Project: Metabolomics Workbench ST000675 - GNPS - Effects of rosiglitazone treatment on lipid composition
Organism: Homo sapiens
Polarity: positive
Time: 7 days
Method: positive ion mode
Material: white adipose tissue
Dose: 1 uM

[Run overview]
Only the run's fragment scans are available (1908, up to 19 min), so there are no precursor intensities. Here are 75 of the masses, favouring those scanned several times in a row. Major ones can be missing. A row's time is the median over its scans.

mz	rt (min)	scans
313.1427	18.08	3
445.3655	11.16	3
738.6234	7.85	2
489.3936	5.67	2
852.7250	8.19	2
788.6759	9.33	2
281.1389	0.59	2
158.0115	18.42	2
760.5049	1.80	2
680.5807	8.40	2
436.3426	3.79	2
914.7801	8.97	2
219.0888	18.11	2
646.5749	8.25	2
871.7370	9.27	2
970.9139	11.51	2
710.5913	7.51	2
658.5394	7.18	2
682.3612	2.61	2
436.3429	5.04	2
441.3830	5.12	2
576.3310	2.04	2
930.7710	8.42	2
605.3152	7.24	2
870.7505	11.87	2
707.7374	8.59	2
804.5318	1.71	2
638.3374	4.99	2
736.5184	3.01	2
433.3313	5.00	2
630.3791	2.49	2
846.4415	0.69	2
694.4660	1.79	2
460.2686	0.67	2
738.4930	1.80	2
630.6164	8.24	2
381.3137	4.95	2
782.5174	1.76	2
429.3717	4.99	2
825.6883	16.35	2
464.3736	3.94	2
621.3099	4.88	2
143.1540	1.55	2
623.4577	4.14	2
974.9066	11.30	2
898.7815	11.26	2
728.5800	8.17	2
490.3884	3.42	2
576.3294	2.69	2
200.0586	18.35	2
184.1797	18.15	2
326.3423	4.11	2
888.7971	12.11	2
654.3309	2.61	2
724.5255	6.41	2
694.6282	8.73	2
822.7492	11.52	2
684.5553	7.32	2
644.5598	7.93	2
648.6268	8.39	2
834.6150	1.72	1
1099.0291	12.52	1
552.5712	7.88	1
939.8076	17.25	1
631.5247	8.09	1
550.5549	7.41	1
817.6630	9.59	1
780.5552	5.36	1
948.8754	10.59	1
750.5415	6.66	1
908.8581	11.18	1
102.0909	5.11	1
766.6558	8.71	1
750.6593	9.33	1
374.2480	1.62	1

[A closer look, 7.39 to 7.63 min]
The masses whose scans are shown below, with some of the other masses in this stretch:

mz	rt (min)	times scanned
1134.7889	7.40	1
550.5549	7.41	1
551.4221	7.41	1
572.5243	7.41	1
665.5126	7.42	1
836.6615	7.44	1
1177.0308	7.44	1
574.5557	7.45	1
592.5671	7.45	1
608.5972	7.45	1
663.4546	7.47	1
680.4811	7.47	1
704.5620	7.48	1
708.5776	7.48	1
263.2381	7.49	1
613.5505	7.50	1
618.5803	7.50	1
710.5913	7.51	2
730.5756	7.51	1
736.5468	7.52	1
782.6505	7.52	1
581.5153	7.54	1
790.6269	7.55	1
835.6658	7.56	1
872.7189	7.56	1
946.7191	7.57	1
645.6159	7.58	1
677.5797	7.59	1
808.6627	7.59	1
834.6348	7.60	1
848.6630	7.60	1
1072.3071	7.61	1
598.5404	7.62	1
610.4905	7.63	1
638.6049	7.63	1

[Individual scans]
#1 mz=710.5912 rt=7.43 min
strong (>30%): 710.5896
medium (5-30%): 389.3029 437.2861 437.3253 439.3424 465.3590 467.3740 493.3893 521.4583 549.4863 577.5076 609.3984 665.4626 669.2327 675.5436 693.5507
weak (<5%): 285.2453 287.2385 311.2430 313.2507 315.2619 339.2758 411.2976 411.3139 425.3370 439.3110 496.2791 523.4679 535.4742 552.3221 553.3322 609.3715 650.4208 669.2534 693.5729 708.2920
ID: Tentative composition C42H80NO7+.
Fragment ions:
- 710.5896: C42H80NO7+ (precursor)
- 693.5729: C42H77O7+ (loss of NH3)
- 577.5076: C33H69O7+
- 549.4863: C35H65O4+
- 535.4742: C34H63O4+
- 521.4583: C33H61O4+
- 493.3893: C30H53O5+
- 467.3740: C28H51O5+
- 465.3590: C28H49O5+
- 439.3424: C26H47O5+
- 437.3253: C26H45O5+
- 411.3139: C24H43O5+
- 389.3029: C25H41O3+
- 313.2507: C22H33O+
- 287.2385: C20H31O+

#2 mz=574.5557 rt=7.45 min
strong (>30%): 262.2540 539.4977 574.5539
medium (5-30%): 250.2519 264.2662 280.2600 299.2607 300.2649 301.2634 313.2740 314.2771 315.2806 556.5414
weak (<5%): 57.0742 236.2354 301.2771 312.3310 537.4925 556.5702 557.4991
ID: Tentative composition C38H72NO2+.

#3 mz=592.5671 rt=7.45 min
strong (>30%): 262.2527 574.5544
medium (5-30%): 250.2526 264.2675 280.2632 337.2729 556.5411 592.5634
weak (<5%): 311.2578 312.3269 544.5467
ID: Tentatively the lipid Cer 38:2;O2 (C38H73NO3, [M+H]+).
Fragment ions:
- 592.5634: C38H74NO3+ (precursor)
- 574.5544: C38H72NO2+ (loss of H2O)
- 337.2729: C21H37O3+
- 311.2578: C19H35O3+
- 280.2632: C18H34NO+
- 264.2675: C18H34N+
- 262.2527: C18H32N+
- 250.2526: C17H32N+

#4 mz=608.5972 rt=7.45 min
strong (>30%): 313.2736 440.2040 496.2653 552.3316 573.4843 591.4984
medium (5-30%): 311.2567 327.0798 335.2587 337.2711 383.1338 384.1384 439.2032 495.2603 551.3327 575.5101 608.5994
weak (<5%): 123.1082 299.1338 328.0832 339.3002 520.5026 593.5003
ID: Tentative composition C39H78NO3+. Some main peaks are unassigned, so the spectrum may be mixed.

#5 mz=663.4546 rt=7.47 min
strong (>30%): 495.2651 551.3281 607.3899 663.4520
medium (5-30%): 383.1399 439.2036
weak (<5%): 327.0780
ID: [M+H]+ of Tris(2,4-di-tert-butylphenyl)phosphate (C42H63O4P); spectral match. CC(C)(C)c1ccc(OP(=O)(Oc2ccc(C(C)(C)C)cc2C(C)(C)C)Oc2ccc(C(C)(C)C)cc2C(C)(C)C)c(C(C)(C)C)c1. Compound class: Organic phosphoric acids and derivatives.
Fragment ions:
- 663.4520: C42H64O4P+ (precursor)
- 607.3899: C38H56O4P+ (loss of C4H8)
- 551.3281: C34H48O4P+
- 495.2651: C30H40O4P+
- 439.2036: C26H32O4P+
- 383.1399: C22H24O4P+

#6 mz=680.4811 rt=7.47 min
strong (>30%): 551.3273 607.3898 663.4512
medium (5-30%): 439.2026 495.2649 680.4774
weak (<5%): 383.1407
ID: Appears at about the same time as scan 5, and together they fit one molecule, C42H63O4P, as [M+H]+ there and [M+NH4]+ here. [M+NH4]+ of C42H63O4P, probably Tris(2,4-di-tert-butylphenyl)phosphate, CC(C)(C)c1ccc(OP(=O)(Oc2ccc(C(C)(C)C)cc2C(C)(C)C)Oc2ccc(C(C)(C)C)cc2C(C)(C)C)c(C(C)(C)C)c1. Class: Organic phosphoric acids and derivatives.
Fragment ions:
- 680.4774: C42H67NO4P+ (precursor)
- 663.4512: C42H64O4P+ (loss of NH3)
- 607.3898: C38H56O4P+ (loss of C4H11N)
- 551.3273: C34H48O4P+
- 495.2649: C30H40O4P+
- 439.2026: C26H32O4P+
Chance of each structure for C42H63O4P [M+NH4]+:
- 0.73 Tris(2,4-di-tert-butylphenyl)phosphate, CC(C)(C)c1ccc(OP(=O)(Oc2ccc(C(C)(C)C)cc2C(C)(C)C)Oc2ccc(C(C)(C)C)cc2C(C)(C)C)c(C(C)(C)C)c1
- 0.27 something else

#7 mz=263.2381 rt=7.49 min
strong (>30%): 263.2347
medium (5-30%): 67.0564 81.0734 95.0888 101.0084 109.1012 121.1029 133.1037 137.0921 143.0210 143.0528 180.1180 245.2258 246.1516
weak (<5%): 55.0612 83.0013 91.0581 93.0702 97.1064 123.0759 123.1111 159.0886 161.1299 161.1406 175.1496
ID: By mass alone: 121.1029 C9H13+, 93.0702 C7H9+. No formula scored well. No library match.

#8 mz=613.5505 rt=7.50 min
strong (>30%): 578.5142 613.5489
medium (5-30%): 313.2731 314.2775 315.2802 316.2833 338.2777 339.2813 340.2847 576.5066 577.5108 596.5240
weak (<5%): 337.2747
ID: Tentative composition C36H73N2O5+.
Fragment ions:
- 613.5489: C36H73N2O5+ (precursor)
- 596.5240: C36H70NO5+ (loss of NH3)
- 578.5142: C36H68NO4+ (loss of H2O + NH3)
- 340.2847: C20H38NO3+
- 337.2747: C21H37O3+
- 315.2802: C21H35N2+
- 313.2731: C19H37O3+

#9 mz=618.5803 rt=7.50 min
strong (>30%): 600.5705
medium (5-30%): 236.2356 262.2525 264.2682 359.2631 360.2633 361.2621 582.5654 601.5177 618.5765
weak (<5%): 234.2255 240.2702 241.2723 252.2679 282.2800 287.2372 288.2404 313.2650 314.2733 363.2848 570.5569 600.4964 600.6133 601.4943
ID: Mass differences fit H2O to 600.5705, 2 H2O to 582.5654. Candidate ion formulas, none certain: C40H76NO3+ 0.92. Top candidate: [M+H]+ of C40H75NO3. If C40H76NO3+: assigned product ions: 600.5705 C40H74NO2+, 582.5654 C40H72NO+, 264.2682 C18H34N+, 262.2525 C18H32N+. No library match.

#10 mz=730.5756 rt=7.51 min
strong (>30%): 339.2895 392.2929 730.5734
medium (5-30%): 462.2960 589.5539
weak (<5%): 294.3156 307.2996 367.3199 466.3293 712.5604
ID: Tentatively the lipid PE O-36:2 (C41H80NO7P, [M+H]+).
Fragment ions:
- 730.5734: C41H81NO7P+ (precursor)
- 712.5604: C41H79NO6P+ (loss of H2O)
- 589.5539: C39H73O3+
- 462.2960: C23H45NO6P+
- 339.2895: C21H39O3+
- 307.2996: C21H39O+
- 294.3156: C20H40N+

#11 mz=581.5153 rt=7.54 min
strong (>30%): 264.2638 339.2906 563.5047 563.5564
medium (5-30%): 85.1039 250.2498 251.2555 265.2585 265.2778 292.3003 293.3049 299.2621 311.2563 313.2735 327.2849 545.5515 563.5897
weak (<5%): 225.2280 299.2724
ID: Composition C36H69O5+; not identified further. Some main peaks are unassigned, so the spectrum may be mixed.

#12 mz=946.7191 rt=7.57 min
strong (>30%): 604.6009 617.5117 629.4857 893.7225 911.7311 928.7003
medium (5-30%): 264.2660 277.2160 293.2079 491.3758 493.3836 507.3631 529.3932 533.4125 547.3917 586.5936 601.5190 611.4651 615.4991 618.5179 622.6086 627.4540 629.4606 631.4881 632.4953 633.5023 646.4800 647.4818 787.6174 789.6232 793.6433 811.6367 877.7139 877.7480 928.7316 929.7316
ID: Composition C52H100NO13+; not identified further. A better scan would help confirm this.

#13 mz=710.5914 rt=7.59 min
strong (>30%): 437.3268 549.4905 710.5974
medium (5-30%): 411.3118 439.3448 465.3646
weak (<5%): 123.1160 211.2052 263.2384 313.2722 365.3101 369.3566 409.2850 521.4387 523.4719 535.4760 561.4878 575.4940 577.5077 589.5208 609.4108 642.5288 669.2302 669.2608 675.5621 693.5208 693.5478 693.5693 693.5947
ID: Tentative composition C42H80NO7+.
Fragment ions:
- 710.5974: C42H80NO7+ (precursor)
- 642.5288: C37H72NO7+ (loss of C5H8)
- 589.5208: C38H69O4+
- 577.5077: C33H69O7+
- 575.4940: C33H67O7+
- 549.4905: C35H65O4+
- 521.4387: C29H61O7+
- 439.3448: C26H47O5+
- 437.3268: C26H45O5+
- 411.3118: C24H43O5+
- 313.2722: C19H37O3+

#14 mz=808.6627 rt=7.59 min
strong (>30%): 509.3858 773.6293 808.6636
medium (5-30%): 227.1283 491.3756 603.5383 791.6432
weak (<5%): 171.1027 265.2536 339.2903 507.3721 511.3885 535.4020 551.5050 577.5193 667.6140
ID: Tentative composition C48H90NO8+.
Fragment ions:
- 808.6636: C48H90NO8+ (precursor)
- 791.6432: C48H87O8+ (loss of NH3)
- 773.6293: C48H85O7+ (loss of H2O + NH3)
- 603.5383: C39H71O4+
- 577.5193: C37H69O4+
- 535.4020: C32H55O6+
- 509.3858: C30H53O6+
- 491.3756: C30H51O5+
- 227.1283: C12H19O4+

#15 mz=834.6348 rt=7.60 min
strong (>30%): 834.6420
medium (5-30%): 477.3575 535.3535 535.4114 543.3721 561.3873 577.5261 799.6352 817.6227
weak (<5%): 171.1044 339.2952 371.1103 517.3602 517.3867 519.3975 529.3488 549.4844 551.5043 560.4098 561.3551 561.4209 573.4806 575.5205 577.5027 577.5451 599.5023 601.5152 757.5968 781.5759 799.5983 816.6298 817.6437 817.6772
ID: Mass differences fit H2O to 816.6298, H2O + NH3 to 799.5983. No formula scored well. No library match.

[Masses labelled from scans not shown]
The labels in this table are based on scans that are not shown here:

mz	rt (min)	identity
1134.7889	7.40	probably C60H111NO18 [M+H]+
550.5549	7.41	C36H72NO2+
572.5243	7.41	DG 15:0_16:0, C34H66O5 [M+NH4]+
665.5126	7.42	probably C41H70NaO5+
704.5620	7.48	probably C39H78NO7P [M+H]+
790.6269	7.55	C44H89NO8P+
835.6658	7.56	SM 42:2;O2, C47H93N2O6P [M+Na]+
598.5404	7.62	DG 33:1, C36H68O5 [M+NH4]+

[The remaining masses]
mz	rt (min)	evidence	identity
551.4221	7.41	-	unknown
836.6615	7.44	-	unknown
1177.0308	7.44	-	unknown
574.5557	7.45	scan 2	tentatively C38H72NO2+
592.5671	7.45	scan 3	tentatively Cer 38:2;O2, C38H73NO3 [M+H]+
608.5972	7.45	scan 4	tentatively C39H78NO3+ (the spectrum may be mixed)
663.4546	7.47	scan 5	putatively Tris(2,4-di-tert-butylphenyl)phosphate, C42H63O4P [M+H]+, usually a lab contaminant
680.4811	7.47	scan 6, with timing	probably [M+NH4]+ of the molecule that gives 663.4546 (putatively Tris(2,4-di-tert-butylphenyl)phosphate), usually a lab contaminant
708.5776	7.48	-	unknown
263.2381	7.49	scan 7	unknown
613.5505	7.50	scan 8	tentatively C36H73N2O5+
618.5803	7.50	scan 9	unknown
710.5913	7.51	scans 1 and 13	tentatively C42H80NO7+
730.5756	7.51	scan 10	tentatively PE O-36:2, C41H80NO7P [M+H]+
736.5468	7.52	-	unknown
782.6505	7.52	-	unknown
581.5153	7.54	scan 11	probably C36H69O5+ (the spectrum may be mixed)
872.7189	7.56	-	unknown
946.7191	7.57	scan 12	probably C52H100NO13+
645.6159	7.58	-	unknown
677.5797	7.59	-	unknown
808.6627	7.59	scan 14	tentatively C48H90NO8+
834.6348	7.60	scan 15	unknown
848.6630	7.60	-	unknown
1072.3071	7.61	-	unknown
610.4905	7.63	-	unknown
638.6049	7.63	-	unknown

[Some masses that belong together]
- At 7.47 min, 2 masses probably come from one molecule, putatively Tris(2,4-di-tert-butylphenyl)phosphate (C42H63O4P), usually a lab contaminant: 663.4546 [M+H]+ and 680.4811 [M+NH4]+.